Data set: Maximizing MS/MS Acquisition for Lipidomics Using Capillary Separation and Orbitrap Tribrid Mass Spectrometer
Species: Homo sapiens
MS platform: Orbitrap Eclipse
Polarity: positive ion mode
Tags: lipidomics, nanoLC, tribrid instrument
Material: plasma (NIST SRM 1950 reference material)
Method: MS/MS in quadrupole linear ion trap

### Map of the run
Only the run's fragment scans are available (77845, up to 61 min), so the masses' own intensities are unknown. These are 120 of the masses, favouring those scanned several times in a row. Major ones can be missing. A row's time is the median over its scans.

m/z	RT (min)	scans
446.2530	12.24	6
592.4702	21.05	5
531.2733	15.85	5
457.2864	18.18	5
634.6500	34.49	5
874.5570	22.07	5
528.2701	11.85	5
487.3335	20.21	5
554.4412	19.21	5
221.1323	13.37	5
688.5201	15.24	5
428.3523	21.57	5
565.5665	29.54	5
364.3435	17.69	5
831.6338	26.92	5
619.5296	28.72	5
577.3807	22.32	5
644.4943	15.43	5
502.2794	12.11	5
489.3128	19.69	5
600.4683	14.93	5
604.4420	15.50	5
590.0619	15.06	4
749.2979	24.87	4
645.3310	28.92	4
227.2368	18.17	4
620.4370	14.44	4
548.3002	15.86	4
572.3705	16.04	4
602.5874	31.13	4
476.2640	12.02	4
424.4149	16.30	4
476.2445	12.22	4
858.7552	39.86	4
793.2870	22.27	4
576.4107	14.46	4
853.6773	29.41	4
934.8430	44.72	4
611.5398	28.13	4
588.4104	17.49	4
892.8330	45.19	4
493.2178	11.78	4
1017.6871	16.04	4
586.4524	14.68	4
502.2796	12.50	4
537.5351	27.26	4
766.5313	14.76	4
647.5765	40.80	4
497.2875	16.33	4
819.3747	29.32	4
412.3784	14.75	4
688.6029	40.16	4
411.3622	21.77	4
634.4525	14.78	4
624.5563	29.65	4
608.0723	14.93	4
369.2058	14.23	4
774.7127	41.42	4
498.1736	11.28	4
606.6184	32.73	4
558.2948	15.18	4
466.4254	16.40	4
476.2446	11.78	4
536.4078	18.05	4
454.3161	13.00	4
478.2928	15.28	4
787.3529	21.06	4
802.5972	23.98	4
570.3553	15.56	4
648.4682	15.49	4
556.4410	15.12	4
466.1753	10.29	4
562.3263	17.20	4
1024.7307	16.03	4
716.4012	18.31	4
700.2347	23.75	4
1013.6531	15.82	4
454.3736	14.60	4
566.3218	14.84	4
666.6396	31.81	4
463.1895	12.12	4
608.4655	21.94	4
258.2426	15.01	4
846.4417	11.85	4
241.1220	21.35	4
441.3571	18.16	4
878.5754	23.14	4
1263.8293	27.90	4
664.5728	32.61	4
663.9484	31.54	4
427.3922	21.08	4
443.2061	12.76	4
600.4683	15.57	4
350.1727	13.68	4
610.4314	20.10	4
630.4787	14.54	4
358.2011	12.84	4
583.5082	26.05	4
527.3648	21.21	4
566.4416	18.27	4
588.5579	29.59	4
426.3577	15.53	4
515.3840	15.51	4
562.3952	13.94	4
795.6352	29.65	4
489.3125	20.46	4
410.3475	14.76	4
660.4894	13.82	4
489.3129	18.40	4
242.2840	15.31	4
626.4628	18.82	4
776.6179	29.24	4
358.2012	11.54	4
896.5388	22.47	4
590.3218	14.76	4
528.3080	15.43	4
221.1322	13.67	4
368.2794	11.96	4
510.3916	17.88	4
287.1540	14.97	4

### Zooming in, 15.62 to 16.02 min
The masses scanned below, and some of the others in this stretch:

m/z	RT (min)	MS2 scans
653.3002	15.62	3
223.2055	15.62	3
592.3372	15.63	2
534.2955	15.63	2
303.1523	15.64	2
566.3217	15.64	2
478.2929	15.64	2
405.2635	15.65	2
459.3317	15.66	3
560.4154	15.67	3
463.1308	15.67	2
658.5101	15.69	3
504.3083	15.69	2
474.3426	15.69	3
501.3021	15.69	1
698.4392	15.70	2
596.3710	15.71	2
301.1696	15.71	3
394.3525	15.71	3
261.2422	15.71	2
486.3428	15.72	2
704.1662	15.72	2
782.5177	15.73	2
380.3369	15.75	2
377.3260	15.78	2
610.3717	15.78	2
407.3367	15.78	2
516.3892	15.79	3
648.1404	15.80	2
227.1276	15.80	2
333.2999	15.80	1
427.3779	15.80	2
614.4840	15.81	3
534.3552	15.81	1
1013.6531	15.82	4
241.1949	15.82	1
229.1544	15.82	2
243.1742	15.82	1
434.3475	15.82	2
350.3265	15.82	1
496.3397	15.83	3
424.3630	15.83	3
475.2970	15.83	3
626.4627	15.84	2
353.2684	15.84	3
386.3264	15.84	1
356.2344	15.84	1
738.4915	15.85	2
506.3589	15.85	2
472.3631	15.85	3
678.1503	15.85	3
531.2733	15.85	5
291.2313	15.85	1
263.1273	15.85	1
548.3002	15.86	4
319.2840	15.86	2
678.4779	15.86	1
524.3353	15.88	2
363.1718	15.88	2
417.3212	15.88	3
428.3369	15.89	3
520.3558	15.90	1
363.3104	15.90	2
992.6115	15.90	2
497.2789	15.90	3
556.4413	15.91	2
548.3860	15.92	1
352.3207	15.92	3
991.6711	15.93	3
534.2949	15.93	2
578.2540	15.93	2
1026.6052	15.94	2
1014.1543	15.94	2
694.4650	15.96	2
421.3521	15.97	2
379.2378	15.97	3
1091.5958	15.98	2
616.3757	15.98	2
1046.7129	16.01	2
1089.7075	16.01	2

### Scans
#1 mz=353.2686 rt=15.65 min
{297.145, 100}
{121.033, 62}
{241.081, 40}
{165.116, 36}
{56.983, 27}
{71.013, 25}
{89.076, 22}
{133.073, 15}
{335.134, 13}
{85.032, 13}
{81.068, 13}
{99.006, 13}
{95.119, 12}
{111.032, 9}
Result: The ion is C21H37O4+. This scan alone may not settle the call. Much of the strong signal is not assigned to this ion.

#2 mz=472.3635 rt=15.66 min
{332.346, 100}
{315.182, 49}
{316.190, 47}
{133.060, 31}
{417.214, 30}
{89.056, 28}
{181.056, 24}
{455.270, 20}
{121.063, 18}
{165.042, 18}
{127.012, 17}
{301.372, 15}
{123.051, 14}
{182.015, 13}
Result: The ion is C26H50NO6+. This scan alone may not settle the call.

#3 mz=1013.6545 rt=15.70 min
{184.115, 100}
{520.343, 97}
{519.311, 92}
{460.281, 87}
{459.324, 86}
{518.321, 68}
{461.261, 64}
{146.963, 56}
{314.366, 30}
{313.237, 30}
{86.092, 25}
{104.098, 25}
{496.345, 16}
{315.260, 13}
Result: The ion is C48H100N2NaO14P2+. This scan alone may not settle the call. (p = 0.97)

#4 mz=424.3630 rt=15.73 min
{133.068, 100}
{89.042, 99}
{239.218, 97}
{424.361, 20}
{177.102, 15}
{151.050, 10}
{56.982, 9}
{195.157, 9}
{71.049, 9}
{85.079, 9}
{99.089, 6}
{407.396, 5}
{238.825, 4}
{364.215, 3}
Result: The ion is C22H50NO6+. This scan alone may not settle the call. Much of the strong signal is not assigned to this ion.

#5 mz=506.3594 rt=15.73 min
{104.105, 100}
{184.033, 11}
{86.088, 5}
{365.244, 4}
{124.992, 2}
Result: Ion formula probably C26H53NO6P+. Much of the strong signal is not assigned to this ion.

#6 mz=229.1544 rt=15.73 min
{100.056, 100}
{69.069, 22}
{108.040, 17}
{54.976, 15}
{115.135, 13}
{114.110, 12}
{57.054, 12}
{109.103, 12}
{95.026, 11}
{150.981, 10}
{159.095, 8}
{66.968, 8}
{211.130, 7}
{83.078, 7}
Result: Ion formula probably C11H21N2O3+. This scan alone may not settle the call.

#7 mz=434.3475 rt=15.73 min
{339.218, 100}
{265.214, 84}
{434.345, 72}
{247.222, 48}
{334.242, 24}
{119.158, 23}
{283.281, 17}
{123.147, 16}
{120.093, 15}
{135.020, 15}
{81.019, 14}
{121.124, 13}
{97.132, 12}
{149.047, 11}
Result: The ion is C23H48NO6+. This scan alone may not settle the call. Much of the strong signal is not assigned to this ion.

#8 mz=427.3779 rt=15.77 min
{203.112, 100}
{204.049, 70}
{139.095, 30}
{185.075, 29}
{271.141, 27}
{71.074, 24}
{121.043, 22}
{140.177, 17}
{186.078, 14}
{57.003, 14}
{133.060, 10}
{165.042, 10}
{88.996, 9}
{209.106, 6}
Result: The ion is C26H51O4+. This scan alone may not settle the call. Much of the strong signal is not assigned to this ion.

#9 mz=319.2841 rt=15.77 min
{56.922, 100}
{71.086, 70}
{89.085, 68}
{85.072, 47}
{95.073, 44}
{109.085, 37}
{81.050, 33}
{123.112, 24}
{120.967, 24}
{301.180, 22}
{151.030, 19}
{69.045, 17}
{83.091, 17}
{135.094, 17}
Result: Unknown.

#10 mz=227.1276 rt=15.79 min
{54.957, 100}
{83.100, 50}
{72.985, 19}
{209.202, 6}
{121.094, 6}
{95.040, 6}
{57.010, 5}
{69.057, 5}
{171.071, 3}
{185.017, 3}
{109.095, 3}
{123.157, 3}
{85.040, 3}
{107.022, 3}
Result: The ion is C12H19O4+. This scan alone may not settle the call. Much of the strong signal is not assigned to this ion.

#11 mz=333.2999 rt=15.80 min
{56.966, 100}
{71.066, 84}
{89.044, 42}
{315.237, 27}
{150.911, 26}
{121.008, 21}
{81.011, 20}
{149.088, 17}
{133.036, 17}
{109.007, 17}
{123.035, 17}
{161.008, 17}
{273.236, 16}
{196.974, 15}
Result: The ion is C19H41O4+. This scan alone may not settle the call. Much of the strong signal is not assigned to this ion.

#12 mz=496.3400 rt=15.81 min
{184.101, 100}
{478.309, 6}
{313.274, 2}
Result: Ion formula probably C24H51NO7P+. (p = 0.89)

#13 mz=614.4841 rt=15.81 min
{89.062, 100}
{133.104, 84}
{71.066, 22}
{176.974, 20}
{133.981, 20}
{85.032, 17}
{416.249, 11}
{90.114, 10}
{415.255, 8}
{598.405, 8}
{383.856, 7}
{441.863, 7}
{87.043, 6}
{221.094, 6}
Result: Ion formula probably C31H68NO10+. Much of the strong signal is not assigned to this ion.

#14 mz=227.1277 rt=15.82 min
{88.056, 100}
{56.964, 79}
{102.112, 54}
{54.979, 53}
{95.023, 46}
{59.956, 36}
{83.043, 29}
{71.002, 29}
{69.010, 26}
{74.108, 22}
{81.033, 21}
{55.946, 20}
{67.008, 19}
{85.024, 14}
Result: The ion is C12H19O4+. This scan alone may not settle the call. Much of the strong signal is not assigned to this ion.

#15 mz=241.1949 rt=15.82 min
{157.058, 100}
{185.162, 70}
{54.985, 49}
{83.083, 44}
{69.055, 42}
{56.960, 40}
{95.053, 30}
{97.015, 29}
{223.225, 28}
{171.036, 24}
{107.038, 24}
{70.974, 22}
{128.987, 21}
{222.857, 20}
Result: Not annotated.

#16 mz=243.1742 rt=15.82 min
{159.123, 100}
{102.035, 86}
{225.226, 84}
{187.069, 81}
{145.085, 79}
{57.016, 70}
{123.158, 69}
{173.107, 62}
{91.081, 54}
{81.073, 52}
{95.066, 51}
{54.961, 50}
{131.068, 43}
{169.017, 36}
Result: Unassigned.

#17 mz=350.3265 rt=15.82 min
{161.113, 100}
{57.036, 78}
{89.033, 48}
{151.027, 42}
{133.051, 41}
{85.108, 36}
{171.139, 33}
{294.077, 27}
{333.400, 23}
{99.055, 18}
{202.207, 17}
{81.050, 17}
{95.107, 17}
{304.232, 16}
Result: No confident match or formula.

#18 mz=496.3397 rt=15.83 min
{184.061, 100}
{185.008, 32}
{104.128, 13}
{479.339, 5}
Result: Ion formula probably C24H51NO7P+. This scan alone may not settle the call.

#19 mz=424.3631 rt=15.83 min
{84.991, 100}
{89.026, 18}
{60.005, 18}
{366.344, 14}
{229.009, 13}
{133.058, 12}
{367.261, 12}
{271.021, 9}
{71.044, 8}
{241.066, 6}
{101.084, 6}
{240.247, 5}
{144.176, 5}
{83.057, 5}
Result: [M+NH4]+ of C22H46O6; probably Laureth-5, CCCCCCCCCCCCOCCOCCOCCOCCOCCO or a near isomer. This scan alone may not settle the call. (p = 0.73).
Peak assignments:
m/z 84.991 C3HO3+
Structure candidates for C22H46O6 [M+NH4]+, most likely first:
Laureth-5, CCCCCCCCCCCCOCCOCCOCCOCCOCCO, p=0.44
CCCCCCCCCCC(C)OCCOCCOCCOCCOCCO, p=0.15
CCCCCCCCCC(CC)OCCOCCOCCOCCOCCO, p=0.08
CCCCCCCC(CCCC)OCCOCCOCCOCCOCCO, p=0.04
not listed, p=0.29

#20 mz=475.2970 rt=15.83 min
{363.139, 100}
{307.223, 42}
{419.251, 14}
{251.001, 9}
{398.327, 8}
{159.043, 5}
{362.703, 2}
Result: The ion is C28H44O4P+. This scan alone may not settle the call. Much of the strong signal is not assigned to this ion.

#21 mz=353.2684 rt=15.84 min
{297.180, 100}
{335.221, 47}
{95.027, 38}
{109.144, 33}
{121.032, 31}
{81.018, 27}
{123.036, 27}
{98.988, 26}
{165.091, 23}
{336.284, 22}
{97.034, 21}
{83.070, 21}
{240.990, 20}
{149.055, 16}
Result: No confident match or formula.

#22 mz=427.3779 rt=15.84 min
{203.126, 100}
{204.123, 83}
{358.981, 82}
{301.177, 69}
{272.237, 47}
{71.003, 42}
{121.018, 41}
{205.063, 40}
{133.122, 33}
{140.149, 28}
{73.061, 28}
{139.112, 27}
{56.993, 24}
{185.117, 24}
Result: C26H51O4+; most likely C26H50O4 as [M+H]+. No structure assigned. Much of the strong signal is not assigned to this ion.

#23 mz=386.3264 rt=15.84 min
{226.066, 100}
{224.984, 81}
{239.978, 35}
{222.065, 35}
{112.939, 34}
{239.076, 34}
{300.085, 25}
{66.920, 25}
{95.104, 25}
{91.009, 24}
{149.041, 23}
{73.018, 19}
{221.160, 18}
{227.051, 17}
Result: Ion formula probably C22H44NO4+. Much of the strong signal is not assigned to this ion.

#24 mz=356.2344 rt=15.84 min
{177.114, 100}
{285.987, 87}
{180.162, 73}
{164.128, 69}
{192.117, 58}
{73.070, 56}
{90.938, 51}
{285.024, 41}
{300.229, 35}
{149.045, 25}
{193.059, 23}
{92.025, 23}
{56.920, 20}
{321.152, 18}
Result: Unknown.

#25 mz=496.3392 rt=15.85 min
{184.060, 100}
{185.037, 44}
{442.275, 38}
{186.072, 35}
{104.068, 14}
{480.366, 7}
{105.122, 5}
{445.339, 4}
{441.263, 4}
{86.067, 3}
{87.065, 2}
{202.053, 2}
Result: Ion formula probably C24H51NO7P+.

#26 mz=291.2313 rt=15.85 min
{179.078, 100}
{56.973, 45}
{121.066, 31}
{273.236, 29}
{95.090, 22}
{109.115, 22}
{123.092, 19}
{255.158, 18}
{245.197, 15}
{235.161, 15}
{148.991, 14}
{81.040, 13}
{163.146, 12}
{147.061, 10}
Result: No confident match or formula.

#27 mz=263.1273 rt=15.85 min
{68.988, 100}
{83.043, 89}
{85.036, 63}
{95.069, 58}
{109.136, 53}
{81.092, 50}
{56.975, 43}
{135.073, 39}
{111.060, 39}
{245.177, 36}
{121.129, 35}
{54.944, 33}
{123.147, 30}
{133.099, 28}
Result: Unassigned.

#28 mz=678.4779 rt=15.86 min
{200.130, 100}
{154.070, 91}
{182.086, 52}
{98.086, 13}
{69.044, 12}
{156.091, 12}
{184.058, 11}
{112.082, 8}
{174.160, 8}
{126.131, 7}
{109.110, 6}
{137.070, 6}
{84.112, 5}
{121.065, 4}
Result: Not annotated.

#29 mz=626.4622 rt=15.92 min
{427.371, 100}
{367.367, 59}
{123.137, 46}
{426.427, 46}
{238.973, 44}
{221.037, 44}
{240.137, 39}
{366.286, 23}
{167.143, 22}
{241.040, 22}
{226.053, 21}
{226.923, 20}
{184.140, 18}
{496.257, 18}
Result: No confident match or formula.

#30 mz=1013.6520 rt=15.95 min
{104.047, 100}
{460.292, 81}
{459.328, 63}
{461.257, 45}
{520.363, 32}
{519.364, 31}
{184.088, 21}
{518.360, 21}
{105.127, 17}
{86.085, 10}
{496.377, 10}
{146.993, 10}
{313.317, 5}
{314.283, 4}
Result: The ion is C48H100N2NaO14P2+. This scan alone may not settle the call. (p = 0.95).
Peak assignments:
m/z 496.377 C32H50NO3+

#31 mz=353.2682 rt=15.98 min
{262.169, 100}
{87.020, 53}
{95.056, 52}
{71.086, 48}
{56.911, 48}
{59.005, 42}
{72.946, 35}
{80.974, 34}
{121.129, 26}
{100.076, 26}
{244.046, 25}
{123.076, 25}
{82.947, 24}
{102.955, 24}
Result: No annotation.

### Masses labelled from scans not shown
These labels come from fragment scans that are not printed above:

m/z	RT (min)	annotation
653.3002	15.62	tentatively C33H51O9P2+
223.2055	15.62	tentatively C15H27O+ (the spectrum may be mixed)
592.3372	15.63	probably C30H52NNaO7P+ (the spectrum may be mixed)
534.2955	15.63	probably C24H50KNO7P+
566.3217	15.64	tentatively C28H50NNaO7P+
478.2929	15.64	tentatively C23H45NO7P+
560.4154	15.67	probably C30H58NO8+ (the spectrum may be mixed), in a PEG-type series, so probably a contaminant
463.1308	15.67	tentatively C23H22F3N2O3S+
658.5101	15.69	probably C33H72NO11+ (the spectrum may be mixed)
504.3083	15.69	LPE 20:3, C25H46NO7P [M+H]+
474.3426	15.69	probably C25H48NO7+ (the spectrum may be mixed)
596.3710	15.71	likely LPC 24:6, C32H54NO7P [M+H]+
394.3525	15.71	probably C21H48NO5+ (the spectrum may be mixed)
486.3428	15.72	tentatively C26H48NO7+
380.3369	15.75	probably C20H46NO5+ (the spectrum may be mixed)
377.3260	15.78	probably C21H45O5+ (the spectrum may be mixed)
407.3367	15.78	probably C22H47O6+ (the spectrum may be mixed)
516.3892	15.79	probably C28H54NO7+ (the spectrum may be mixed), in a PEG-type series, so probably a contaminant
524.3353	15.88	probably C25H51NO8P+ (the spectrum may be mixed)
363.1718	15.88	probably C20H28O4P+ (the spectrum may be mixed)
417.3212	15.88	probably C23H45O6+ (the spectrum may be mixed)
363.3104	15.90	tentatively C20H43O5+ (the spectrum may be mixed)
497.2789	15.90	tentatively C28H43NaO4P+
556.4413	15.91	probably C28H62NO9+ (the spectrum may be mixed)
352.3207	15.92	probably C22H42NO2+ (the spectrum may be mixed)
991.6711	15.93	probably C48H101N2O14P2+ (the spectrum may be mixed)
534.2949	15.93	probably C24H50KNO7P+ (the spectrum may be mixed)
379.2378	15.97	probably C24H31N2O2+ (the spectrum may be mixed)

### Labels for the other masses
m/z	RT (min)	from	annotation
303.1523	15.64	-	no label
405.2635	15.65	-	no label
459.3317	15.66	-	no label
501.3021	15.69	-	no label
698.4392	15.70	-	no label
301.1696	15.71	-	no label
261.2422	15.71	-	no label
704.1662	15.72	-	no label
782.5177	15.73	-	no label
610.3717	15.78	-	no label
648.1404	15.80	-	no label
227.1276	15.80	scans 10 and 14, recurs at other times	probably C12H19O4+ (the spectrum may be mixed) (perhaps background, or a peak's tail)
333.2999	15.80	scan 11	probably C19H41O4+ (the spectrum may be mixed)
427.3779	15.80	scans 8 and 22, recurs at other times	probably C26H50O4 [M+H]+ (the spectrum may be mixed) (perhaps background, or a peak's tail)
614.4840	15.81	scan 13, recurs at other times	tentatively C31H68NO10+ (the spectrum may be mixed) (perhaps background, or a peak's tail)
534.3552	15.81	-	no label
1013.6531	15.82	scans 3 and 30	probably C48H100N2NaO14P2+
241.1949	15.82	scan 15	no label
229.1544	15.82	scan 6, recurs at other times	tentatively C11H21N2O3+ (perhaps background, or a peak's tail)
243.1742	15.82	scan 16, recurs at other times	no label (perhaps background, or a peak's tail)
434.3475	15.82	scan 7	probably C23H48NO6+ (the spectrum may be mixed)
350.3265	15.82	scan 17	no label
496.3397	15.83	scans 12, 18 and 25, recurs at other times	tentatively C24H51NO7P+ (perhaps background, or a peak's tail)
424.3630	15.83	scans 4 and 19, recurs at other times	likely Laureth-5 or an isomer, C22H46O6 [M+NH4]+, usually a lab contaminant (perhaps background, or a peak's tail)
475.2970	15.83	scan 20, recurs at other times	probably C28H44O4P+ (the spectrum may be mixed) (perhaps background, or a peak's tail)
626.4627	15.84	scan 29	no label
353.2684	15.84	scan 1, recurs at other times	probably C21H37O4+ (the spectrum may be mixed) (perhaps background, or a peak's tail)
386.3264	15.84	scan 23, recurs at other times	tentatively C22H44NO4+ (the spectrum may be mixed) (perhaps background, or a peak's tail)
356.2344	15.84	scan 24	no label
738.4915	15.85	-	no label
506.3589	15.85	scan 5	tentatively C26H53NO6P+ (the spectrum may be mixed)
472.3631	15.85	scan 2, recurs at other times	probably C26H50NO6+ (perhaps background, or a peak's tail)
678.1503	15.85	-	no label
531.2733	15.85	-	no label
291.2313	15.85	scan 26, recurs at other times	no label (perhaps background, or a peak's tail)
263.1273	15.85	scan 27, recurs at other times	no label (perhaps background, or a peak's tail)
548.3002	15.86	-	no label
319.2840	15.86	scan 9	no label
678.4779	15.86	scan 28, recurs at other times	no label (perhaps background, or a peak's tail)
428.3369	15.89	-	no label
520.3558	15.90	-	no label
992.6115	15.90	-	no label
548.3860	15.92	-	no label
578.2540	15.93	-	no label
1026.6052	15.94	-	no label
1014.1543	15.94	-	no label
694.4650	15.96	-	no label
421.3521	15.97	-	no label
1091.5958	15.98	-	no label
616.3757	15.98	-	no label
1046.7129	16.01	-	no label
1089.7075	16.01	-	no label